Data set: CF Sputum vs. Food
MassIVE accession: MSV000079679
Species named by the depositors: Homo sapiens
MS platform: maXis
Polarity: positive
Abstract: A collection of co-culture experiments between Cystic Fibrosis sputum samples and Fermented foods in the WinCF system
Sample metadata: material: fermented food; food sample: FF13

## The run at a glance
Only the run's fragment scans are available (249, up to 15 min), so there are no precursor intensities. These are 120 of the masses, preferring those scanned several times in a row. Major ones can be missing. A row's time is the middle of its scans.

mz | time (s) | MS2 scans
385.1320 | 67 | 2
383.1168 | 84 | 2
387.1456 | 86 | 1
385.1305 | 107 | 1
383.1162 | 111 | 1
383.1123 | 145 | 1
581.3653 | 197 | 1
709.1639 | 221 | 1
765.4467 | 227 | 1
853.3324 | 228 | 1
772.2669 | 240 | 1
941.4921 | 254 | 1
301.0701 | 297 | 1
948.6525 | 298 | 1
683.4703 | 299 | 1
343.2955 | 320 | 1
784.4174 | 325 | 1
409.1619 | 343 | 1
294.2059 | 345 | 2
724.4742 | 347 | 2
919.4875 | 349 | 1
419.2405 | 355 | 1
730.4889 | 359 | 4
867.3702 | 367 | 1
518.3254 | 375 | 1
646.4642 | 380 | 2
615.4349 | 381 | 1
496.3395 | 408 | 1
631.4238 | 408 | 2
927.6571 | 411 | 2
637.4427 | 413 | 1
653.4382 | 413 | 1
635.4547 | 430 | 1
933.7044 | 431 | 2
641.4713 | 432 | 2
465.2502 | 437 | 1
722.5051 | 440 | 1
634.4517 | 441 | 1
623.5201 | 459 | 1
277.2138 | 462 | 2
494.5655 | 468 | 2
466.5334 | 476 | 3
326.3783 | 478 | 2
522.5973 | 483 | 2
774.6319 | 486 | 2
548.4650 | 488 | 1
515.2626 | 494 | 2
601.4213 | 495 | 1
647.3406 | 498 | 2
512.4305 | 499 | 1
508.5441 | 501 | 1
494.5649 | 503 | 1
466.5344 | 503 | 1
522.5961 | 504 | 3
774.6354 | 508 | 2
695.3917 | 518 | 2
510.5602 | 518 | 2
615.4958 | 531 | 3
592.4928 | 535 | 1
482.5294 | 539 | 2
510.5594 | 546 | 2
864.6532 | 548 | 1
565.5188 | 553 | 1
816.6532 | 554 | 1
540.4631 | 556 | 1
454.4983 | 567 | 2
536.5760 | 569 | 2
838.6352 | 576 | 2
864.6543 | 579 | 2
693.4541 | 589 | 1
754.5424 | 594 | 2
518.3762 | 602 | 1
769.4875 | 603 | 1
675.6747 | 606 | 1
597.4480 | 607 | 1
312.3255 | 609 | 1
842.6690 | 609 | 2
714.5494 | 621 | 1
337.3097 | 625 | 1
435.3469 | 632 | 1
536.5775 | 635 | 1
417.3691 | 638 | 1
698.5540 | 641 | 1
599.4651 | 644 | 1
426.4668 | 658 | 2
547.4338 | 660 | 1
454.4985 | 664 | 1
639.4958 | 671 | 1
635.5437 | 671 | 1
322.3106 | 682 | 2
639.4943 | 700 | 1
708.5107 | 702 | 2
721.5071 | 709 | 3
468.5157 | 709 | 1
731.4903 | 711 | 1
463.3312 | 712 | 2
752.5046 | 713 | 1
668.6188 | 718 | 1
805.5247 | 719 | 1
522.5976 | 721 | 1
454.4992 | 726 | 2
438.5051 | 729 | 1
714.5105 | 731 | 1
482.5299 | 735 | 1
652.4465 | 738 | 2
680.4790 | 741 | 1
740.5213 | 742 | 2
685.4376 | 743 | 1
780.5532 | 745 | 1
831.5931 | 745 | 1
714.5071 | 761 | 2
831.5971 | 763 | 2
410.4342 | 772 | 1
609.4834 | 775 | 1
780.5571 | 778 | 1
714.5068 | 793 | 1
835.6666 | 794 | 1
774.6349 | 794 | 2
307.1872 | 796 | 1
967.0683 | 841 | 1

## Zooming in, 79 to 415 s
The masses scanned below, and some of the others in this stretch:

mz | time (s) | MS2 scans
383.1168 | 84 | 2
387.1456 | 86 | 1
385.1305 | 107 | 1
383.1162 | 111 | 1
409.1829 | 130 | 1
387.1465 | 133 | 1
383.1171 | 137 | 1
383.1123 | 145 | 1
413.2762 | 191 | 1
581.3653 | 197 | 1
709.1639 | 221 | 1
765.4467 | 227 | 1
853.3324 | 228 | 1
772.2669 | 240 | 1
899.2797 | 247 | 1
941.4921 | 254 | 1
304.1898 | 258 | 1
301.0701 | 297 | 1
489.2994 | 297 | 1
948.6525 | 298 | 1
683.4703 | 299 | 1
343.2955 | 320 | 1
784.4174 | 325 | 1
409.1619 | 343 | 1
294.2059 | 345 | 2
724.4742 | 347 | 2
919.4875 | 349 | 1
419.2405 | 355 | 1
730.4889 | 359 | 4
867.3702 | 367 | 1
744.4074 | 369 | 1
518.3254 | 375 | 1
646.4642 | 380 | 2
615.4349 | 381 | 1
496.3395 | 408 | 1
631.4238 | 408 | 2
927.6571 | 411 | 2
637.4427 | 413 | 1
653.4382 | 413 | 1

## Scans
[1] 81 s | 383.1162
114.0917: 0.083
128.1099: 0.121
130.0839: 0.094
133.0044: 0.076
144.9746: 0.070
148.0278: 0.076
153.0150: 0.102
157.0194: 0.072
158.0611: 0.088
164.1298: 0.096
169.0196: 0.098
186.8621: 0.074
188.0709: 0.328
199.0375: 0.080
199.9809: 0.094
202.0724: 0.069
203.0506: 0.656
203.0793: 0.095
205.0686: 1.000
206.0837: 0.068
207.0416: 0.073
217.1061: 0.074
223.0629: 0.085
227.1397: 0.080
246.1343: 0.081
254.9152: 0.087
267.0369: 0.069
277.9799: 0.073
Low-mass fragments fit 114.0917 C6H12NO+.

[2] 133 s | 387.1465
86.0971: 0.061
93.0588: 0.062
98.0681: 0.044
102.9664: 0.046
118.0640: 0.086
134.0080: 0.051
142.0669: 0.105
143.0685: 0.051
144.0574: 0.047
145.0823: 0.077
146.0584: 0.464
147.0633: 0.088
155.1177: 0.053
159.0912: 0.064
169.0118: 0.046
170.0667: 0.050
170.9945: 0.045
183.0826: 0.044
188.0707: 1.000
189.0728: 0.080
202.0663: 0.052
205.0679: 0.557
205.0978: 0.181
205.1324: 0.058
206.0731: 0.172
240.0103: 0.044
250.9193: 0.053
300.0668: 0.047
Low-mass fragments fit 159.0912 C10H11N2+, 86.0971 C5H12N+.

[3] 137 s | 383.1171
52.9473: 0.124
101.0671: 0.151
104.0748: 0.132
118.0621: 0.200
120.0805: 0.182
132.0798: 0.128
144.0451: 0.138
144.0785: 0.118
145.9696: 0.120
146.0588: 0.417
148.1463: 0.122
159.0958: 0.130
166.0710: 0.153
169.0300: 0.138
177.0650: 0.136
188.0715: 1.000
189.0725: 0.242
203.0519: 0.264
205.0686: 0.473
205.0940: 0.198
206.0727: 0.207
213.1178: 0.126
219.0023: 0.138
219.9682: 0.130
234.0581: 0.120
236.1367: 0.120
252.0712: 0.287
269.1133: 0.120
Low-mass fragments fit 120.0805 C8H10N+. Commonly read as 120.0805 (phenylalanine immonium), though other structures fit.

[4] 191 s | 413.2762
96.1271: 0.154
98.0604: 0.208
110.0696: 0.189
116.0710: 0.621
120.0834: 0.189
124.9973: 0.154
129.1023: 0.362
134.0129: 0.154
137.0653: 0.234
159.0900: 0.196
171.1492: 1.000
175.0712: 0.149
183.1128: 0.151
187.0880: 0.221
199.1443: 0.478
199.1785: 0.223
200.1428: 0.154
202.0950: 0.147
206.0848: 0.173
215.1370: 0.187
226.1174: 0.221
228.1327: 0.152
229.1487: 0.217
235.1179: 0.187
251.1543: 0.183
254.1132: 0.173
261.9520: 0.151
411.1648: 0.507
Best ion formula, uncertain: C20H37N4O5+.
Fragment ions: 254.1132 C11H16N3O4+ (loss of C9H21NO) | 251.1543 C17H19N2+ | 206.0848 C14H10N2+• | 200.1428 C14H18N+ | 199.1443 C10H19N2O2+ | 183.1128 C9H15N2O2+ | 175.0712 C6H11N2O4+ | 171.1492 C9H19N2O+ | 129.1023 C6H13N2O+ | 116.0710 C5H10NO2+ | 98.0604 C5H8NO+

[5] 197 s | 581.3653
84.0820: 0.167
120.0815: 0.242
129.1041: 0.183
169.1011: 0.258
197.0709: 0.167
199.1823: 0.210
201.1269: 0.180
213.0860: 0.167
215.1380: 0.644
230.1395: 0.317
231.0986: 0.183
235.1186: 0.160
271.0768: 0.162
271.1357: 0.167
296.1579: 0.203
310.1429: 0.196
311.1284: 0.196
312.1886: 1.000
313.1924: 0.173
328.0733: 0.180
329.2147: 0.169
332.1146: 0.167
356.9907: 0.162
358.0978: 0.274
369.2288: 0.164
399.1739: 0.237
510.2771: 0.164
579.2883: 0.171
Low-mass fragments fit 169.1011 C13H13+, 120.0815 C8H10N+. Commonly read as 120.0815 (phenylalanine immonium), though other structures fit.

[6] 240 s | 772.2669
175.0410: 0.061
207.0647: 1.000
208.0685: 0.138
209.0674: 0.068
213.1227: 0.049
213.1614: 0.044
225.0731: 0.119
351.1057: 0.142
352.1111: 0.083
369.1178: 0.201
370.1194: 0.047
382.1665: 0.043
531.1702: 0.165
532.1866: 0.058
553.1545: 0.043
[M+NH4]+ of C34H42O19; probably 3',6-Disinapoylsucrose, COc1cc(C=CC(=O)OCC2OC(OC3(CO)OC(CO)C(O)C3OC(=O)C=Cc3cc(OC)c(O)c(OC)c3)C(O)C(O)C2O)cc(OC)c1O or a near isomer.
Possible structures for C34H42O19 [M+NH4]+ (probability): 3',6-Disinapoylsucrose, COc1cc(C=CC(=O)OCC2OC(OC3(CO)OC(CO)C(O)C3OC(=O)C=Cc3cc(OC)c(O)c(OC)c3)C(O)C(O)C2O)cc(OC)c1O: 0.18 | Sibiricose A4, COc1cc(C=CC(=O)OC2C(CO)OC(OC3(CO)OC(CO)C(O)C3OC(=O)C=Cc3cc(OC)c(O)c(OC)c3)C(O)C2O)cc(OC)c1O: 0.16 | COc1cc(C=CC(=O)OCC2OC(OC3(CO)OC(COC(=O)C=Cc4cc(OC)c(O)c(OC)c4)C(O)C3O)C(O)C(O)C2O)cc(OC)c1O: 0.07 | 1,2-Disinapoylgentiobiose, COc1cc(C=CC(=O)OC2OC(COC3OC(CO)C(O)C(O)C3O)C(O)C(O)C2OC(=O)C=Cc2cc(OC)c(O)c(OC)c2)cc(OC)c1O: 0.06 | other: 0.53
Fragment ions: 553.1545 C25H29O14+ | 532.1866 C19H34NO16+ | 531.1702 C23H31O14+ | 382.1665 C22H24NO5+ | 369.1178 C17H21O9+ | 352.1111 C27H14N+ | 207.0647 C11H11O4+

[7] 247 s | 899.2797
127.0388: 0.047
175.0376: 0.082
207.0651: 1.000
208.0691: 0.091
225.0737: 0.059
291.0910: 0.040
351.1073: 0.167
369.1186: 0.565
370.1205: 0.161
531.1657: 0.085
Composition C40H51O23+; not identified further.
Fragment ions: 369.1186 C17H21O9+ | 351.1073 C17H19O8+ | 207.0651 C11H11O4+ | 127.0388 C6H7O3+

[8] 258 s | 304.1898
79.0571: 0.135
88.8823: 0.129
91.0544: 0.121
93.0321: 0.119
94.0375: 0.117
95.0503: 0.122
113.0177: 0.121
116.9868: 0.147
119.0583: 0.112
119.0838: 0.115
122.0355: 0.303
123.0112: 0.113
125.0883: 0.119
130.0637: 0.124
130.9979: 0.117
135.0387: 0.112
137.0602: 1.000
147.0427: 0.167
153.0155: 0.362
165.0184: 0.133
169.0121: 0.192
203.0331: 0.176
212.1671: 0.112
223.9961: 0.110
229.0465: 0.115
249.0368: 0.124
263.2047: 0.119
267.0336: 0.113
Low-mass fragments fit 91.0544 C7H7+.

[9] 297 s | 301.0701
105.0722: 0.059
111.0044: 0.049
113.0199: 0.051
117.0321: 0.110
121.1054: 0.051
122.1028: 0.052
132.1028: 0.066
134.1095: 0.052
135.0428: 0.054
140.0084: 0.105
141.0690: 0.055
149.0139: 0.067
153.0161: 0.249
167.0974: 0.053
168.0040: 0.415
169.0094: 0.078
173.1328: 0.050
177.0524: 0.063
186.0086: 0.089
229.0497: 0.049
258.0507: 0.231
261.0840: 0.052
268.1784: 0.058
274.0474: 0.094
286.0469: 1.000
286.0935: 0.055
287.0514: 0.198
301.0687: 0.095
Composition C16H13O6+; not identified further.

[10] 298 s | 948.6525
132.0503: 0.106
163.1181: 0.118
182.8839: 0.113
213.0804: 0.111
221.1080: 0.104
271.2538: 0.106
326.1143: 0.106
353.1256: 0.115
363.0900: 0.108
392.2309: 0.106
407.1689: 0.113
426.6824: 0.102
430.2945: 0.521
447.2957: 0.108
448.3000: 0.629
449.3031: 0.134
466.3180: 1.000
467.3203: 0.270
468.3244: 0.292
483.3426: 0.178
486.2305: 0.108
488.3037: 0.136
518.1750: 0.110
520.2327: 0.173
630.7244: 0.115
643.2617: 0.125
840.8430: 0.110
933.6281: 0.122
Composition C52H90N3O12+; not identified further. Another ion of the same compound would help confirm this.
Fragment ions: 933.6281 C51H87N3O12+• | 483.3426 C26H47N2O6+ | 466.3180 C26H44NO6+ | 448.3000 C33H38N+ | 447.2957 C23H43O8+ | 430.2945 C26H40NO4+ | 392.2309 C21H32N2O5+• | 353.1256 C20H19NO5+• | 326.1143 C17H16N3O4+ | 221.1080 C15H13N2+

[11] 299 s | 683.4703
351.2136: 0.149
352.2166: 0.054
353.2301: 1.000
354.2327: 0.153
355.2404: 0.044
Best ion formula, uncertain: C36H68NaO10+.
Fragment ions: 353.2301 C18H34NaO5+ | 351.2136 C18H32NaO5+

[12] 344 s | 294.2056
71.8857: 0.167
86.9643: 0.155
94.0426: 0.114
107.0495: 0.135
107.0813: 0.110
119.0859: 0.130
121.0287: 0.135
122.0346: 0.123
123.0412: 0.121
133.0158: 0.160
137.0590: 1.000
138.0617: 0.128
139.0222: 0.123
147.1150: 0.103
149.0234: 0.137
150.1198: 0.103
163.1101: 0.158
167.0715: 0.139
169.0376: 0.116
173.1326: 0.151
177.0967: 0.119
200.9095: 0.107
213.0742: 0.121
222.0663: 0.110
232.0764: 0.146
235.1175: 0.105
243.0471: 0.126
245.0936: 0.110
Composition C17H28NO3+; not identified further. Some main peaks are unassigned, so the spectrum may be mixed.

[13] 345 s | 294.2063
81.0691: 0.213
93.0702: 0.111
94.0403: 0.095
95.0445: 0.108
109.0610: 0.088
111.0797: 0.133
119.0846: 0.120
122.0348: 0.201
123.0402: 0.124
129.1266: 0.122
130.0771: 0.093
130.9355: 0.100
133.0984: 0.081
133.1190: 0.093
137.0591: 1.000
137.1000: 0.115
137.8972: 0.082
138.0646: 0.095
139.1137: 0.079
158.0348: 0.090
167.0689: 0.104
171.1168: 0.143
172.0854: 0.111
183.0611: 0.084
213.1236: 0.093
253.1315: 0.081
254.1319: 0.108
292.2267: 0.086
Composition C17H28NO3+; not identified further.
Fragment ions: 137.0591 C8H9O2+ (loss of C9H19NO) | 129.1266 C8H17O+ (loss of C9H11NO2) | 111.0797 C7H11O+ (loss of C10H17NO2) | 93.0702 C7H9+ | 81.0691 C6H9+

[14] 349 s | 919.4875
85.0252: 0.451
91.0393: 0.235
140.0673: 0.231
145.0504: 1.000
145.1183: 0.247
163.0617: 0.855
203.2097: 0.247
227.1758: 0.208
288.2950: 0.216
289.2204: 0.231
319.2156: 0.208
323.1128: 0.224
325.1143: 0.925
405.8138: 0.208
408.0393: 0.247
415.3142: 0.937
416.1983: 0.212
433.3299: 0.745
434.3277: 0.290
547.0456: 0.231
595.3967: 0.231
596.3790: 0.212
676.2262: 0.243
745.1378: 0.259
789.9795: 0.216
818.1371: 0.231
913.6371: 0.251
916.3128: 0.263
Tentatively CC1=C(CCC(C)COC2OC(CO)C(O)C(O)C2O)OC2CC3C4CCC5CC(OC6OC(CO)C(O)C(O)C6OC6OC(CO)C(O)C(O)C6O)C(O)CC5(C)C4CCC3(C)C12 or a related isomer (C45H74O19, [M+H]+).

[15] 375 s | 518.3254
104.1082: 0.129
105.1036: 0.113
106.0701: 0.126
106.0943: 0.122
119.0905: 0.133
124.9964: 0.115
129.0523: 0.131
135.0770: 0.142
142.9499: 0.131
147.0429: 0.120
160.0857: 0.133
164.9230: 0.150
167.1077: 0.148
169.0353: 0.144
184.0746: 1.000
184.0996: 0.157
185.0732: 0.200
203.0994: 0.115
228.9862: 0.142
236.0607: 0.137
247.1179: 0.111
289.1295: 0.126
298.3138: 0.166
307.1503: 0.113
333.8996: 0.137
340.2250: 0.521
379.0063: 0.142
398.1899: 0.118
Lipid: LPC 18:3 (C26H48NO7P, [M+H]+).
Fragment ions: 340.2250 C15H35NO5P+ (loss of C11H14O2) | 236.0607 C12H13O3P+• | 184.0746 C5H15NO4P+ | 167.1077 C10H15O2+

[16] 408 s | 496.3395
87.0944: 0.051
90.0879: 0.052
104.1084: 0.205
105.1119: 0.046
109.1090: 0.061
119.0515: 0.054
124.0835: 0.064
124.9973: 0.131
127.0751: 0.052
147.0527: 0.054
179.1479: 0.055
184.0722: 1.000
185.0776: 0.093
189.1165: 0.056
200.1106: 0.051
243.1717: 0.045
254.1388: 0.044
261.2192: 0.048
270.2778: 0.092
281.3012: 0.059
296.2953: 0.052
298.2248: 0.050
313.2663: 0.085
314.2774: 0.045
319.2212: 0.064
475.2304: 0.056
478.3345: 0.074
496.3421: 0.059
Level 3: LPC 16:0 | C24H50NO7P | [M+H]+. The spectrum gives chain length, not branching or attachment site.
Fragment ions: 496.3421 C24H51NO7P+ (precursor) | 296.2953 C19H38NO+ | 254.1388 C13H20NO4+ | 127.0751 C7H11O2+

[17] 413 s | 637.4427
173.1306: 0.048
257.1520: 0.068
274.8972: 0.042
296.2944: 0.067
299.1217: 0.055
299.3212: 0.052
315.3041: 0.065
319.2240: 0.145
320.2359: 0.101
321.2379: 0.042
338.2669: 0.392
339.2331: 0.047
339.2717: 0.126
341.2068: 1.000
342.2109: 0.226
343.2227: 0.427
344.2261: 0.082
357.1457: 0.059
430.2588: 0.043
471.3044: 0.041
Best ion formula, uncertain: C35H61N2O8+.
Fragment ions: 343.2227 C17H31N2O5+ | 341.2068 C17H29N2O5+ | 339.2331 C23H31O2+ | 320.2359 C20H32O3+• | 319.2240 C15H31N2O5+ | 315.3041 C23H39+ | 296.2944 C19H38NO+

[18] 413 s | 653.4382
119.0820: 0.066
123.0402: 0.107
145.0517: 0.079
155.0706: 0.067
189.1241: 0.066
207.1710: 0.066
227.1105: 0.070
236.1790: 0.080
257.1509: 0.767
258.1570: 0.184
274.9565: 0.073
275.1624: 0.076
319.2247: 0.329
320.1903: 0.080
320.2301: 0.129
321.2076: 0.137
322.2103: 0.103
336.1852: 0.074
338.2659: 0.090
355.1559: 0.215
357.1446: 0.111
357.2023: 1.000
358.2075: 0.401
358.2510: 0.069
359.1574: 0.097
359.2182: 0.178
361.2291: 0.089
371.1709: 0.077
Low-mass fragments fit 155.0706 C8H11O3+, 119.0820 C4H11N2O2+.

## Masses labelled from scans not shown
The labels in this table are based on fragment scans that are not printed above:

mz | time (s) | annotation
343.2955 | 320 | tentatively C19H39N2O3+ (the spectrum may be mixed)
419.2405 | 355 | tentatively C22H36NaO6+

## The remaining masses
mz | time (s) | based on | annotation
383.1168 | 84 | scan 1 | unassigned
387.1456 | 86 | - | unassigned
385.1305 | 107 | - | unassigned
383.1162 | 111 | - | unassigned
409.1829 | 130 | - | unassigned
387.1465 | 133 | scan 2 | unassigned
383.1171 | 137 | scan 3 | unassigned
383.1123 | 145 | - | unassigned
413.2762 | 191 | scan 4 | tentatively C20H37N4O5+
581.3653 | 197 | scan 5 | unassigned
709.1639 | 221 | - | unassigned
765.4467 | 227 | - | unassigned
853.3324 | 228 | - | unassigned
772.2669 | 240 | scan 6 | likely 3',6-Disinapoylsucrose or an isomer, C34H42O19 [M+NH4]+
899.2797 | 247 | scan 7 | C40H51O23+
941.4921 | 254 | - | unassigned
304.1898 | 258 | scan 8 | unassigned
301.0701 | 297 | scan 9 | probably C16H13O6+
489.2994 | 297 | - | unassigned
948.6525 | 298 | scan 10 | probably C52H90N3O12+
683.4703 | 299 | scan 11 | tentatively C36H68NaO10+
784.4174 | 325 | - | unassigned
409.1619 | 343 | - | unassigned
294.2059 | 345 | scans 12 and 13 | probably C17H28NO3+ (the spectrum may be mixed)
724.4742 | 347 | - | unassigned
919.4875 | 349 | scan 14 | tentatively CC1=C(CCC(C)COC2OC(CO)C(O)C(O)C2O)OC2CC3C4CCC5CC(OC6OC(CO)C(O)C(O)C6OC6OC(CO)C(O)C(O)C6O)C(O)CC5(C)C4CCC3(C)C12 or an isomer, C45H74O19 [M+H]+
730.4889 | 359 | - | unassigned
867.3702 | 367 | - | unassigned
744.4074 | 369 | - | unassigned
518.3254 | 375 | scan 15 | LPC 18:3, C26H48NO7P [M+H]+
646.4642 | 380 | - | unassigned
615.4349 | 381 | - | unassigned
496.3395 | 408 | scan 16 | LPC 16:0, C24H50NO7P [M+H]+
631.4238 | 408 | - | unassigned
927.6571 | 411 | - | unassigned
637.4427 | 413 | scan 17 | tentatively C35H61N2O8+
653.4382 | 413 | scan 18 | unassigned